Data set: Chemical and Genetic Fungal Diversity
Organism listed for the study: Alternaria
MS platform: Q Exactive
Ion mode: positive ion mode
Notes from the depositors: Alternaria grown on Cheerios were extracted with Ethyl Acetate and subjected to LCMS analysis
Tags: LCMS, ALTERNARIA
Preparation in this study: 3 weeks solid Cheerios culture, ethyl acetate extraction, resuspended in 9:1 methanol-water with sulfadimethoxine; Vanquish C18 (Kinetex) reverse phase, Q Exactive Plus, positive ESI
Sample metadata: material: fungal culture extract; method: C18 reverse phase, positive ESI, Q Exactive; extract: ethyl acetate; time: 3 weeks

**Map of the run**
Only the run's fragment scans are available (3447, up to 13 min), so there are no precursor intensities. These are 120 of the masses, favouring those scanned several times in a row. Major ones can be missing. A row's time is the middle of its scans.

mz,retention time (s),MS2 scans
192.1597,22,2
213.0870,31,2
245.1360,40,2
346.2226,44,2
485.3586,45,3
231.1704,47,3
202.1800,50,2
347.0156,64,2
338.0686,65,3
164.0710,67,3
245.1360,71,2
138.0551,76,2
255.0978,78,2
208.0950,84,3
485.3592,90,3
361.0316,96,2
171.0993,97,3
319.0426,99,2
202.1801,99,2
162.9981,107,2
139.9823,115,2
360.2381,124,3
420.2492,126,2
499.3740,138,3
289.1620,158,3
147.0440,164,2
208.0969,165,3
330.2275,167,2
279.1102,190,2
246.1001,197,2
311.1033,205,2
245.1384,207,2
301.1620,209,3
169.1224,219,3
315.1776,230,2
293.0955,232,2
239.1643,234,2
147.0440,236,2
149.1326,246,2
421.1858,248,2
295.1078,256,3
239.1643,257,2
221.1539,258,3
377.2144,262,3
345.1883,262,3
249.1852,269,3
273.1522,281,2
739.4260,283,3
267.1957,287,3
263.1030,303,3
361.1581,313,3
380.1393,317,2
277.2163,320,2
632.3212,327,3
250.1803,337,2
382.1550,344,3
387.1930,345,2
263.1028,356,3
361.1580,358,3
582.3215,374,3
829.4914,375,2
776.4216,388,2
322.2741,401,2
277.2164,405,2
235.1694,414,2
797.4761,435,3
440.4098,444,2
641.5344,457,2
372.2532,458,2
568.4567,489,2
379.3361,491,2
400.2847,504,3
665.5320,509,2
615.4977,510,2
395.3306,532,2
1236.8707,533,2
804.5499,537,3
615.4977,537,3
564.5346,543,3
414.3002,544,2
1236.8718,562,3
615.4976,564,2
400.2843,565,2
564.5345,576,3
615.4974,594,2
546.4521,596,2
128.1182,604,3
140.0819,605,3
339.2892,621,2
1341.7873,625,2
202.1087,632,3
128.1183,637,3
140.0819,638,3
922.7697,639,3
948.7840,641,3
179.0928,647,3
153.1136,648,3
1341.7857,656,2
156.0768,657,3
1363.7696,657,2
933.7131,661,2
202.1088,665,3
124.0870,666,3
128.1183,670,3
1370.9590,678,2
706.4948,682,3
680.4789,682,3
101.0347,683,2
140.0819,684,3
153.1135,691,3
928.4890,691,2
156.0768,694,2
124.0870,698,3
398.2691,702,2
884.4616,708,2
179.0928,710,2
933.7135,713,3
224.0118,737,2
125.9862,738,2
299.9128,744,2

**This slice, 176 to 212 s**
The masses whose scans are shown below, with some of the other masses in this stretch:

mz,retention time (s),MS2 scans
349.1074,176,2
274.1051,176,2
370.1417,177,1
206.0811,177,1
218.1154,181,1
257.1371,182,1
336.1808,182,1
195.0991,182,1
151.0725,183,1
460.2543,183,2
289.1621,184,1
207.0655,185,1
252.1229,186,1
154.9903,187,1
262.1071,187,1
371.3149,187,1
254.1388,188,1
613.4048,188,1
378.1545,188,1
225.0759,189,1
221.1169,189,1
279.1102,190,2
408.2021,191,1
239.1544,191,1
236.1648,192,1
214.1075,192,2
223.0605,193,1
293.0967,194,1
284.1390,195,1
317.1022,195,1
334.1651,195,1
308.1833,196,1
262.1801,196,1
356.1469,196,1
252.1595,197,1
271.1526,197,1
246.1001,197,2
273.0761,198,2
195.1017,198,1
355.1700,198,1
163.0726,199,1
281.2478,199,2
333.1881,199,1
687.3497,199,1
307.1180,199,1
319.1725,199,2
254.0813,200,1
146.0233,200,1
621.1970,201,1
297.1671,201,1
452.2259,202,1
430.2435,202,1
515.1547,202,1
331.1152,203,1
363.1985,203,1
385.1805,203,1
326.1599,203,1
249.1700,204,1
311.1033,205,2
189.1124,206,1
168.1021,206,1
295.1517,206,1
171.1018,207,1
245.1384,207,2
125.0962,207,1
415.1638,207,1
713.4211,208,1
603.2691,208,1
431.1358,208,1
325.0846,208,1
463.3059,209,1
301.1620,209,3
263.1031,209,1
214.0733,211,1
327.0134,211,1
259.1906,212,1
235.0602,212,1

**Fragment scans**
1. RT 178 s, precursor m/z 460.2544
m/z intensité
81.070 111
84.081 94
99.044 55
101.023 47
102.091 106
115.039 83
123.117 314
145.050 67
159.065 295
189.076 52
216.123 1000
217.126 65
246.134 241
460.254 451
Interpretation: C22H38NO9+; most likely C22H37NO9 as [M+H]+. No structure assigned.
Peak assignments:
- 460.254 = C22H38NO9+ (precursor)
- 246.134 = C11H20NO5+
- 216.123 = C10H18NO4+
- 189.076 = C8H13O5+
- 159.065 = C7H11O4+
- 145.050 = C6H9O4+
- 123.117 = C9H15+
- 115.039 = C5H7O3+
- 102.091 = C5H12NO+
- 101.023 = C4H5O3+
- 99.044 = C5H7O2+
- 84.081 = C5H10N+
- 81.070 = C6H9+

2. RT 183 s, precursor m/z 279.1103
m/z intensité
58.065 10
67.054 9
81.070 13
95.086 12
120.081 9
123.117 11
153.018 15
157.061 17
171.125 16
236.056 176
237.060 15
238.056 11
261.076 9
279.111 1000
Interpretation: C15H16N2NaO2+; most likely C15H16N2O2 as [M+Na]+. No structure assigned. A better scan would help confirm this.
Ranked candidates for C15H16N2O2 [M+Na]+:
- Quinolactacin B, CC(C)C1N=C(O)c2c1n(C)c1ccccc1c2=O: 0.15
- something else: 0.85
Peak assignments:
- 279.111 = C15H16N2NaO2+ (precursor)
- 236.056 = C12H9N2NaO2+•
- 120.081 = C8H10N+
- 95.086 = C7H11+
- 81.070 = C6H9+
- 67.054 = C5H7+
- 58.065 = C3H8N+

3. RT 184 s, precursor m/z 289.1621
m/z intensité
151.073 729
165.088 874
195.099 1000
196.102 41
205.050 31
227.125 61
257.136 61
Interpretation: Tentatively COCN(CO)c1nc(N)nc(N(COC)COC)n1 (C10H20N6O4, [M+H]+).
Ranked candidates for C10H20N6O4 [M+H]+:
- COCN(CO)c1nc(N)nc(N(COC)COC)n1: 0.50
- COCNc1nc(NCOC)nc(N(CO)COC)n1: 0.13
- something else: 0.37
Peak assignments:
- 257.136 = C9H17N6O3+
- 227.125 = C8H15N6O2+
- 195.099 = C7H11N6O+

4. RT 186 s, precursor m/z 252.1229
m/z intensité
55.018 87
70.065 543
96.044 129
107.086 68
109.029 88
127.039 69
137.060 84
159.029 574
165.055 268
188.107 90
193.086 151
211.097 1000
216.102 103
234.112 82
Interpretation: Ion formula C13H18NO4+; adduct and structure open.
Peak assignments:
- 234.112 = C13H16NO3+
- 216.102 = C13H14NO2+
- 211.097 = C11H15O4+
- 193.086 = C11H13O3+
- 188.107 = C12H14NO+
- 165.055 = C9H9O3+
- 137.060 = C8H9O2+
- 127.039 = C6H7O3+
- 109.029 = C6H5O2+
- 107.086 = C8H11+
- 96.044 = C5H6NO+
- 70.065 = C4H8N+
- 55.018 = C3H3O+

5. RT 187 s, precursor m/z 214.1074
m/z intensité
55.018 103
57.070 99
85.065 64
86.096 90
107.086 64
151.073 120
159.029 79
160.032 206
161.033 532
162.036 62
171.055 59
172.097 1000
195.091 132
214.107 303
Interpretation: C10H16NO4+; most likely C10H15NO4 as [M+H]+. No structure assigned. A better scan would help confirm this.
Peak assignments:
- 214.107 = C10H16NO4+ (precursor)
- 172.097 = C8H14NO3+
- 107.086 = C8H11+
- 86.096 = C5H12N+
- 85.065 = C5H9O+
- 57.070 = C4H9+
- 55.018 = C3H3O+

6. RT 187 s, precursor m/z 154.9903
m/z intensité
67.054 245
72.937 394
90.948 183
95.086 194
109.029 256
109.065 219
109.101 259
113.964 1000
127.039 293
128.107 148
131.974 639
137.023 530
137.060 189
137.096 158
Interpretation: Likely iron adduct ion: FeC4H7N2O+.

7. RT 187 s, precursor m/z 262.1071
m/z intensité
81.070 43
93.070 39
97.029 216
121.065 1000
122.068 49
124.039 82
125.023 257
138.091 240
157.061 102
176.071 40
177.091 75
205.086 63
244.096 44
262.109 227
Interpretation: C14H16NO4+; most likely C14H15NO4 as [M+H]+. No structure assigned. Class: Phenols.
Ranked candidates for C14H15NO4 [M+H]+:
- O=C(O)C=CC=CC(=O)NCCc1ccc(O)cc1 (in silico): 0.11
- something else: 0.89
Peak assignments:
- 262.109 = C14H16NO4+ (precursor)
- 205.086 = C12H13O3+
- 177.091 = C11H13O2+
- 176.071 = C10H10NO2+
- 138.091 = C8H12NO+
- 125.023 = C6H5O3+
- 124.039 = C6H6NO2+
- 121.065 = C8H9O+
- 97.029 = C5H5O2+
- 81.070 = C6H9+

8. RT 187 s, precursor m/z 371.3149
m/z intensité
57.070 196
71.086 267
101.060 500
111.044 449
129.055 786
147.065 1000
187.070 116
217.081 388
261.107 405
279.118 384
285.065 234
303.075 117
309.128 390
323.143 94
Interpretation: Best ion formula, uncertain: C22H43O4+.
Peak assignments:
- 147.065 = C6H11O4+
- 129.055 = C6H9O3+
- 111.044 = C6H7O2+
- 101.060 = C5H9O2+
- 71.086 = C5H11+
- 57.070 = C4H9+

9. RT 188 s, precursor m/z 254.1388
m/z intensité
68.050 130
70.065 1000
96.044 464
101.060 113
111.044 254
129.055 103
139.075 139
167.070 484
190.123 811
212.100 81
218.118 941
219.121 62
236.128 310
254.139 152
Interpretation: C13H20NO4+; most likely C13H19NO4 as [M+H]+. No structure assigned.
Peak assignments:
- 254.139 = C13H20NO4+ (precursor)
- 236.128 = C13H18NO3+
- 218.118 = C13H16NO2+
- 190.123 = C12H16NO+
- 167.070 = C9H11O3+
- 139.075 = C8H11O2+
- 129.055 = C6H9O3+
- 111.044 = C6H7O2+
- 101.060 = C5H9O2+
- 96.044 = C5H6NO+
- 70.065 = C4H8N+
- 68.050 = C4H6N+

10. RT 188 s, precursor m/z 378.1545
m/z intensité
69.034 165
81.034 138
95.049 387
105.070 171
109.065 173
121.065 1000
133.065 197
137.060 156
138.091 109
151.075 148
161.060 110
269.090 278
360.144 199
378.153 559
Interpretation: Best ion formula, uncertain: C19H24NO7+.
Peak assignments:
- 378.153 = C19H24NO7+ (precursor)
- 360.144 = C19H22NO6+
- 269.090 = C12H15NO6+•
- 161.060 = C10H9O2+
- 151.075 = C9H11O2+
- 138.091 = C8H12NO+
- 137.060 = C8H9O2+
- 133.065 = C9H9O+
- 121.065 = C8H9O+
- 109.065 = C7H9O+
- 105.070 = C8H9+
- 95.049 = C6H7O+
- 81.034 = C5H5O+
- 69.034 = C4H5O+

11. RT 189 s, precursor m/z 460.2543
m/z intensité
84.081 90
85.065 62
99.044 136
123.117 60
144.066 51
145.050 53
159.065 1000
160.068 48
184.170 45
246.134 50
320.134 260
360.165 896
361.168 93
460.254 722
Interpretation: C22H38NO9+; most likely C22H37NO9 as [M+H]+. No structure assigned.
Ranked candidates for C22H37NO9 [M+H]+:
- COC(=O)CCC(=O)OCCOC(=O)CCC(=O)OCCN1C(C)(C)CC(O)CC1(C)C (in silico): 0.18
- something else: 0.82
Peak assignments:
- 460.254 = C22H38NO9+ (precursor)
- 360.165 = C16H26NO8+
- 320.134 = C13H22NO8+
- 246.134 = C11H20NO5+
- 184.170 = C11H22NO+
- 159.065 = C7H11O4+
- 145.050 = C6H9O4+
- 144.066 = C6H10NO3+
- 123.117 = C9H15+
- 99.044 = C5H7O2+
- 85.065 = C5H9O+
- 84.081 = C5H10N+

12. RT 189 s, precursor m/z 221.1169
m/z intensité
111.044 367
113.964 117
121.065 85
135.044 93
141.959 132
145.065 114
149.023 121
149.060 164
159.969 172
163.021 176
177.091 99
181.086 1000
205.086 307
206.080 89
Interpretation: Ion formula C13H17O3+; adduct and structure open.
Peak assignments:
- 205.086 = C12H13O3+
- 181.086 = C10H13O3+
- 177.091 = C11H13O2+
- 149.060 = C9H9O2+
- 149.023 = C8H5O3+
- 145.065 = C10H9O+
- 135.044 = C8H7O2+
- 121.065 = C8H9O+
- 111.044 = C6H7O2+

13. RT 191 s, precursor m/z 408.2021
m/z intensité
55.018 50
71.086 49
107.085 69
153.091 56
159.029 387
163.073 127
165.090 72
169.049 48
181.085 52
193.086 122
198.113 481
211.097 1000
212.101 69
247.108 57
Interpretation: Best ion formula, uncertain: C21H30NO7+.
Peak assignments:
- 211.097 = C11H15O4+
- 198.113 = C10H16NO3+
- 193.086 = C11H13O3+
- 181.085 = C10H13O3+
- 169.049 = C8H9O4+
- 159.029 = C6H7O5+
- 153.091 = C9H13O2+
- 107.085 = C8H11+
- 71.086 = C5H11+
- 55.018 = C3H3O+

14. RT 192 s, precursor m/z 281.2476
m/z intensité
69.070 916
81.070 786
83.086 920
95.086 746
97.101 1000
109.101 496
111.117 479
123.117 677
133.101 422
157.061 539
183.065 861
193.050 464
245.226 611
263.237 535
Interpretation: Neutral losses: H2O to 263.237, 2 H2O to 245.226. Fragments with one fitting formula: 123.117 C9H15+, 111.117 C8H15+, 109.101 C8H13+, 97.101 C7H13+, 95.086 C7H11+, 83.086 C6H11+, 81.070 C6H9+, 69.070 C5H9+.

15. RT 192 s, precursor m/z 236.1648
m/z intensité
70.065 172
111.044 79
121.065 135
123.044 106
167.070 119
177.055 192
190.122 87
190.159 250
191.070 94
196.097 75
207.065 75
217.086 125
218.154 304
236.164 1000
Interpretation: Ion formula C14H22NO2+; adduct and structure open.
Peak assignments:
- 236.164 = C14H22NO2+ (precursor)
- 218.154 = C14H20NO+
- 190.159 = C13H20N+
- 190.122 = C12H16NO+
- 123.044 = C7H7O2+
- 121.065 = C8H9O+
- 111.044 = C6H7O2+
- 70.065 = C4H8N+

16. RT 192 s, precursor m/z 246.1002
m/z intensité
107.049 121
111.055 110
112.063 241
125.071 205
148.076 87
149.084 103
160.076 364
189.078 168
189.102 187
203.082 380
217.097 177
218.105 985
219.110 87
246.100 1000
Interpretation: Reads as metal adduct ion.

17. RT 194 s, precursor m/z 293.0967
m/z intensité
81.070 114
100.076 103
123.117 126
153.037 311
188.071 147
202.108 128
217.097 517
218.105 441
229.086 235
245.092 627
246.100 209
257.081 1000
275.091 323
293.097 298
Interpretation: C14H17N2O3S+; most likely C14H16N2O3S as [M+H]+. No structure assigned. Class: Carboxylic acids and derivatives.
Ranked candidates for C14H16N2O3S [M+H]+:
- CSC1C(=O)N(C)C(=Cc2ccc(O)cc2)C(=O)N1C (in silico): 0.15
- something else: 0.85
Peak assignments:
- 293.097 = C14H17N2O3S+ (precursor)
- 246.100 = C13H14N2O3+•
- 245.092 = C13H13N2O3+
- 229.086 = C14H13O3+
- 218.105 = C12H14N2O2+•
- 217.097 = C12H13N2O2+
- 188.071 = C11H10NO2+
- 153.037 = C8H9OS+
- 100.076 = C5H10NO+
- 81.070 = C6H9+

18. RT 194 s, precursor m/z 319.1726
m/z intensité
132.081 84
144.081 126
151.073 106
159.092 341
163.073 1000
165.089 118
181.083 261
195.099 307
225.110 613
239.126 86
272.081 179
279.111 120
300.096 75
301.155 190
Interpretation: [M+H]+ of C11H22N6O5; a weak lead is COCN(CO)c1nc(NCO)nc(N(COC)COC)n1 or something close to it. A better scan would help confirm this.
Ranked candidates for C11H22N6O5 [M+H]+:
- COCN(CO)c1nc(NCO)nc(N(COC)COC)n1: 0.24
- COCNc1nc(N(CO)COC)nc(N(CO)COC)n1: 0.19
- something else: 0.57
Peak assignments:
- 239.126 = C9H15N6O2+
- 225.110 = C8H13N6O2+
- 165.089 = C6H9N6+
- 163.073 = C6H7N6+

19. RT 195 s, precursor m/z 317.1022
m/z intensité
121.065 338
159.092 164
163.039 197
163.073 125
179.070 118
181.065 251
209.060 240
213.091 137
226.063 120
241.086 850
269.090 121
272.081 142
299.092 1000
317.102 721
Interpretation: C17H17O6+; most likely C17H16O6 as [M+H]+. No structure assigned.
Peak assignments:
- 317.102 = C17H17O6+ (precursor)
- 299.092 = C17H15O5+
- 241.086 = C15H13O3+
- 226.063 = C14H10O3+•
- 213.091 = C14H13O2+
- 209.060 = C14H9O2+
- 181.065 = C13H9O+
- 179.070 = C10H11O3+
- 163.039 = C9H7O3+
- 121.065 = C8H9O+

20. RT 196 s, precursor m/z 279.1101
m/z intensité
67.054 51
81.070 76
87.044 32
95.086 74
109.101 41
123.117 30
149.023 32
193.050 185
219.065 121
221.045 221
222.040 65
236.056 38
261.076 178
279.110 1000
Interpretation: Best ion formula, uncertain: C15H16N2NaO2+. A better scan would help confirm this.
Ranked candidates for C15H16N2O2 [M+Na]+:
- Quinolactacin B, CC(C)C1N=C(O)c2c1n(C)c1ccccc1c2=O: 0.14
- something else: 0.86
Peak assignments:
- 279.110 = C15H16N2NaO2+ (precursor)
- 236.056 = C12H9N2NaO2+•
- 222.040 = C11H7N2NaO2+•
- 221.045 = C12H8NNaO2+•
- 219.065 = C13H10NNaO+•
- 193.050 = C11H8NNaO+•
- 109.101 = C8H13+
- 95.086 = C7H11+
- 87.044 = C4H7O2+
- 81.070 = C6H9+
- 67.054 = C5H7+

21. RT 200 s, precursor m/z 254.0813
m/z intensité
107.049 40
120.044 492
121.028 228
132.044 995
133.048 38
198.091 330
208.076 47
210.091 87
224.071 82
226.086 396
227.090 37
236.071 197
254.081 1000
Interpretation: Ion formula C15H12NO3+; adduct and structure open.
Peak assignments:
- 254.081 = C15H12NO3+ (precursor)
- 236.071 = C15H10NO2+
- 226.086 = C14H12NO2+
- 224.071 = C14H10NO2+
- 210.091 = C14H12NO+
- 208.076 = C14H10NO+
- 198.091 = C13H12NO+
- 132.044 = C8H6NO+
- 121.028 = C7H5O2+
- 120.044 = C7H6NO+
- 107.049 = C7H7O+

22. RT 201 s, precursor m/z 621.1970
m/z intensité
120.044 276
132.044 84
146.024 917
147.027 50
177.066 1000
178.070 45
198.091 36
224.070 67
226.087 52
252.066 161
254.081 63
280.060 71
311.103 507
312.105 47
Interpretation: Best ion formula, uncertain: C34H29N4O8+.
Peak assignments:
- 311.103 = C17H15N2O4+
- 280.060 = C16H10NO4+
- 254.081 = C15H12NO3+
- 252.066 = C15H10NO3+
- 226.087 = C14H12NO2+
- 224.070 = C14H10NO2+
- 177.066 = C9H9N2O2+
- 132.044 = C8H6NO+
- 120.044 = C7H6NO+

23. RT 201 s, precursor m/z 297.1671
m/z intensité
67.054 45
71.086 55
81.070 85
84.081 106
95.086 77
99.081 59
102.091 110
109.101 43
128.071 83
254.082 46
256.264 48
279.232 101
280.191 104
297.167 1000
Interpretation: Fragments with one fitting formula: 109.101 C8H13+, 102.091 C5H12NO+, 99.081 C6H11O+, 95.086 C7H11+, 84.081 C5H10N+, 81.070 C6H9+, 71.086 C5H11+, 67.054 C5H7+. Commonly read as 84.081 (lysine or pipecolate immonium), though other structures fit.

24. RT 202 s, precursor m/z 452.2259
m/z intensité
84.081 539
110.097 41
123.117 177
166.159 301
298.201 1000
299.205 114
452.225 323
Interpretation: Tentatively COC(=O)CCC(=O)OCCN1C(C)(C)CC(OC(=O)CCC(=O)OC)CC1(C)C (C21H35NO8, [M+Na]+).
Ranked candidates for C21H35NO8 [M+Na]+:
- COC(=O)CCC(=O)OCCN1C(C)(C)CC(OC(=O)CCC(=O)OC)CC1(C)C: 0.52
- something else: 0.48
Peak assignments:
- 452.225 = C21H35NNaO8+ (precursor)
- 298.201 = C16H28NO4+
- 166.159 = C11H20N+
- 123.117 = C9H15+
- 110.097 = C7H12N+
- 84.081 = C5H10N+

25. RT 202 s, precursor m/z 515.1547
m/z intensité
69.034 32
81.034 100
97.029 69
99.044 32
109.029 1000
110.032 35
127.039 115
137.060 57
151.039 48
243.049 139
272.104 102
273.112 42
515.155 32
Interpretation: Fragments with one fitting formula: 137.060 C8H9O2+, 127.039 C6H7O3+, 109.029 C6H5O2+, 97.029 C5H5O2+, 81.034 C5H5O+.

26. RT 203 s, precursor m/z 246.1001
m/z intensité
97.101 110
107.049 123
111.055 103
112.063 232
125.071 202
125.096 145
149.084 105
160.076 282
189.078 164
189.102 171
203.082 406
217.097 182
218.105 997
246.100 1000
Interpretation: Reads as metal adduct ion.

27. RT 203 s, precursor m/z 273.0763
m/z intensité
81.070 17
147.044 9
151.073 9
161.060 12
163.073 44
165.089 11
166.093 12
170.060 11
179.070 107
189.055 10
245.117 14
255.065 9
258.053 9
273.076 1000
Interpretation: Best ion formula, uncertain: C15H13O5+.

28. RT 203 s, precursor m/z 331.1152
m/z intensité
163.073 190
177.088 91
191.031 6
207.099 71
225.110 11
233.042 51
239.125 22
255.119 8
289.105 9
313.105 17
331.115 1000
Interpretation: C16H20NaO6+; most likely C16H20O6 as [M+Na]+. No structure assigned.
Ranked candidates for C16H20O6 [M+Na]+:
- 11-Hydroxycurvularin, CC1CCCC(O)CC(=O)c2c(O)cc(O)cc2CC(=O)O1: 0.19
- Curvulone C, CC1CCCC(CC(=O)c2c(O)cc(O)cc2CC(=O)O)O1: 0.03
- something else: 0.78
Peak assignments:
- 331.115 = C16H20NaO6+ (precursor)
- 313.105 = C16H18NaO5+
- 289.105 = C14H18NaO5+
- 233.042 = C10H10NaO5+
- 207.099 = C10H16NaO3+
- 177.088 = C9H14NaO2+
- 163.073 = C8H12NaO2+

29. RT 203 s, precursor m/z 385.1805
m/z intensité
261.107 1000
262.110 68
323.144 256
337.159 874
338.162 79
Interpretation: Best ion formula, uncertain: C13H26N6NaO6+.
Ranked candidates for C13H26N6O6 [M+Na]+:
- COCN(COC)c1nc(N(CO)CO)nc(N(COC)COC)n1: 0.32
- COCN(CO)c1nc(N(CO)COC)nc(N(COC)COC)n1: 0.12
- something else: 0.56
Peak assignments:
- 337.159 = C12H22N6NaO4+
- 323.144 = C11H20N6NaO4+
- 261.107 = C8H15N5O5+•

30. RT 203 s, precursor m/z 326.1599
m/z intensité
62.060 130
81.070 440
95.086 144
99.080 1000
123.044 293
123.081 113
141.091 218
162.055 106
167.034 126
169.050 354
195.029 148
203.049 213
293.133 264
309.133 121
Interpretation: Elutes with scan 28, and together they fit one molecule, C16H20O6, as [M+Na]+ there and [M+NH4]+ here. Likely 11-Hydroxycurvularin, CC1CCCC(O)CC(=O)c2c(O)cc(O)cc2CC(=O)O1 or a close isomer (C16H20O6, [M+NH4]+).
Ranked candidates for C16H20O6 [M+NH4]+:
- 11-Hydroxycurvularin, CC1CCCC(O)CC(=O)c2c(O)cc(O)cc2CC(=O)O1: 0.50
- Sumalactone A, CC(O)CC1CCCC(=O)c2c(O)cc(O)cc2CC(=O)O1: 0.04
- Curvulone C, CC1CCCC(CC(=O)c2c(O)cc(O)cc2CC(=O)O)O1: 0.03
- something else: 0.43
Peak assignments:
- 309.133 = C16H21O6+
- 195.029 = C9H7O5+
- 169.050 = C8H9O4+
- 167.034 = C8H7O4+
- 162.055 = C9H8NO2+
- 141.091 = C8H13O2+
- 123.081 = C8H11O+
- 123.044 = C7H7O2+
- 99.080 = C6H11O+
- 95.086 = C7H11+
- 81.070 = C6H9+

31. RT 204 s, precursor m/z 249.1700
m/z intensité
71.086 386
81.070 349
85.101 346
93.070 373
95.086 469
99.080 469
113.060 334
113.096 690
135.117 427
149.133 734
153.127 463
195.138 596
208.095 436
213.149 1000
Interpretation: Neutral losses: 2 H2O to 213.149, 3 H2O to 195.138. Fragments with one fitting formula: 113.096 C7H13O+, 99.080 C6H11O+, 85.101 C6H13+, 71.086 C5H11+.

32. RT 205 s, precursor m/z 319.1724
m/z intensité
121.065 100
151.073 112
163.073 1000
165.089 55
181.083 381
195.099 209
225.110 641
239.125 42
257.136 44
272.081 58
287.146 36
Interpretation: [M+H]+ of C11H22N6O5; a weak lead is COCN(CO)c1nc(NCO)nc(N(COC)COC)n1 or something close to it.
Ranked candidates for C11H22N6O5 [M+H]+:
- COCN(CO)c1nc(NCO)nc(N(COC)COC)n1: 0.30
- COCNc1nc(N(CO)COC)nc(N(CO)COC)n1: 0.24
- something else: 0.46
Peak assignments:
- 257.136 = C9H17N6O3+
- 239.125 = C9H15N6O2+
- 225.110 = C8H13N6O2+
- 165.089 = C6H9N6+
- 163.073 = C6H7N6+

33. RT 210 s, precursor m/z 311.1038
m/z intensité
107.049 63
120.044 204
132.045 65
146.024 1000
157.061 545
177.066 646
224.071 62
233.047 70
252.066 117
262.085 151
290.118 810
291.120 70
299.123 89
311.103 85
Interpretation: Best ion formula, uncertain: C17H15N2O4+. A better scan would help confirm this.
Ranked candidates for C17H14N2O4 [M+H]+:
- Cyclopenol, CN1C(=O)c2ccccc2N=C(O)C12OC2c1cccc(O)c1: 0.27
- something else: 0.73
Peak assignments:
- 311.103 = C17H15N2O4+ (precursor)
- 252.066 = C15H10NO3+
- 224.071 = C14H10NO2+
- 177.066 = C9H9N2O2+
- 157.061 = C6H9N2O3+
- 132.045 = C8H6NO+
- 120.044 = C7H6NO+
- 107.049 = C7H7O+

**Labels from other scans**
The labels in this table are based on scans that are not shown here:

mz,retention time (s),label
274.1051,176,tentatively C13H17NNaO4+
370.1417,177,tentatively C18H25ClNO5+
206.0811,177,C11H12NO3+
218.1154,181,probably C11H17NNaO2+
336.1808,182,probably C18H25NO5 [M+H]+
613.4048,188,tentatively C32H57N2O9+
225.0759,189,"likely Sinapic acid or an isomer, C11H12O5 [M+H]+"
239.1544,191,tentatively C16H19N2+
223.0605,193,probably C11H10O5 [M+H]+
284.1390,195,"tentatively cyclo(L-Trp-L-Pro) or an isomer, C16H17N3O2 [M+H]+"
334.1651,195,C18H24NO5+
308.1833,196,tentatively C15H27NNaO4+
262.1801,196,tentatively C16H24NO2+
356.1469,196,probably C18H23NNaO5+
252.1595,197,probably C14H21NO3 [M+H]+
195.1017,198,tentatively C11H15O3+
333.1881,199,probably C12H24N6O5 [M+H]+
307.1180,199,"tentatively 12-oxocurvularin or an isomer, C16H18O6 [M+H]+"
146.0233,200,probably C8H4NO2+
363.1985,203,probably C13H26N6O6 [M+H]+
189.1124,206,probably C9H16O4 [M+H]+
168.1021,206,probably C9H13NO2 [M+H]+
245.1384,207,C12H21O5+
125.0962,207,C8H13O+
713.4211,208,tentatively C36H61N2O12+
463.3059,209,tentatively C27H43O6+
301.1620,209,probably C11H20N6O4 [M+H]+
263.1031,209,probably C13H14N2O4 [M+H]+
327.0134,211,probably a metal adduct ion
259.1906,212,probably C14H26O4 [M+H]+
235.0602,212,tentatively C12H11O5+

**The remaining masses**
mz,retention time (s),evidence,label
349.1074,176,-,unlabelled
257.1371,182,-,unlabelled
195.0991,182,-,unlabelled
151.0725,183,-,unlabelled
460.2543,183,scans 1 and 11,probably C22H37NO9 [M+H]+
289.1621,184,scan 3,"tentatively COCN(CO)c1nc(N)nc(N(COC)COC)n1, C10H20N6O4 [M+H]+, usually a lab contaminant"
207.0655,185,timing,probably [M+H-H2O]+ of the molecule that gives 225.0759 (likely Sinapic acid or an isomer)
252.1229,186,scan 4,C13H18NO4+
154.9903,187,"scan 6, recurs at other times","probably an iron adduct ion (perhaps background, or a peak's tail)"
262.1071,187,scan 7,probably C14H15NO4 [M+H]+
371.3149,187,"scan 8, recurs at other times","tentatively C22H43O4+ (perhaps background, or a peak's tail)"
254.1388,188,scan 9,probably C13H19NO4 [M+H]+
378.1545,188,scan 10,tentatively C19H24NO7+
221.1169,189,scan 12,C13H17O3+
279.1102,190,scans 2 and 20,probably C15H16N2O2 [M+Na]+
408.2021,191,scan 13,tentatively C21H30NO7+
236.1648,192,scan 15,C14H22NO2+
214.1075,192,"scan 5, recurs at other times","probably C10H15NO4 [M+H]+ (perhaps background, or a peak's tail)"
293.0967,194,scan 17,probably C14H16N2O3S [M+H]+
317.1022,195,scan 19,probably C17H16O6 [M+H]+
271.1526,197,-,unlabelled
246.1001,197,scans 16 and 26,probably a metal adduct ion
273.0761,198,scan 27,tentatively C15H13O5+
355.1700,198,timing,probably [M+Na]+ of the molecule that gives 333.1881 (C12H24N6O5)
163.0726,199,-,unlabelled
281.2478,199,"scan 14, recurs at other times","unlabelled (perhaps background, or a peak's tail)"
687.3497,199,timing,probably [2M+Na]+ of the molecule that gives 333.1881 (C12H24N6O5)
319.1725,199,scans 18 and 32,"tentatively COCN(CO)c1nc(NCO)nc(N(COC)COC)n1 or an isomer, C11H22N6O5 [M+H]+, usually a lab contaminant"
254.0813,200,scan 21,C15H12NO3+
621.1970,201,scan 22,tentatively C34H29N4O8+
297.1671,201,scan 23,unlabelled
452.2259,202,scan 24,"tentatively COC(=O)CCC(=O)OCCN1C(C)(C)CC(OC(=O)CCC(=O)OC)CC1(C)C, C21H35NO8 [M+Na]+, usually a lab contaminant"
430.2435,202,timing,"probably [M+H]+ of the molecule that gives 452.2259 (C21H35NO8), usually a lab contaminant"
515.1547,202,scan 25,unlabelled
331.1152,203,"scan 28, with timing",probably [M+Na]+ of the molecule that gives 326.1599 (likely 11-Hydroxycurvularin or an isomer)
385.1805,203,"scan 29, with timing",probably [M+Na]+ of the molecule that gives 363.1985 (C13H26N6O6)
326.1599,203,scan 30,"likely 11-Hydroxycurvularin or an isomer, C16H20O6 [M+NH4]+"
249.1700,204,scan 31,unlabelled
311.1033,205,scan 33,tentatively C17H15N2O4+
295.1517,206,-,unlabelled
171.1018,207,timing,probably [M+H-H2O]+ of the molecule that gives 189.1124 (C9H16O4)
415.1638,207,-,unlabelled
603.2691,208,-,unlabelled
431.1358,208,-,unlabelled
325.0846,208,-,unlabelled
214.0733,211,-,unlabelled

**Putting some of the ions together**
- At 189 s, 2 masses probably come from one molecule, likely Sinapic acid or an isomer (C11H12O5): 225.0759 [M+H]+ and 207.0655 [M+H-H2O]+.
- At 199 s, 3 masses probably come from one molecule, C12H24N6O5: 333.1881 [M+H]+, 355.1700 [M+Na]+ and 687.3497 [2M+Na]+.
- At 202 s, 2 masses probably come from one molecule, tentatively COC(=O)CCC(=O)OCCN1C(C)(C)CC(OC(=O)CCC(=O)OC)CC1(C)C (C21H35NO8), usually a lab contaminant: 452.2259 [M+Na]+ and 430.2435 [M+H]+.
- At 203 s, 2 masses probably come from one molecule, C13H26N6O6: 363.1985 [M+H]+ and 385.1805 [M+Na]+.
- At 203 s, 2 masses probably come from one molecule, likely 11-Hydroxycurvularin or an isomer (C16H20O6): 326.1599 [M+NH4]+ and 331.1152 [M+Na]+.
- At 206 s, 2 masses probably come from one molecule, C9H16O4: 189.1124 [M+H]+ and 171.1018 [M+H-H2O]+.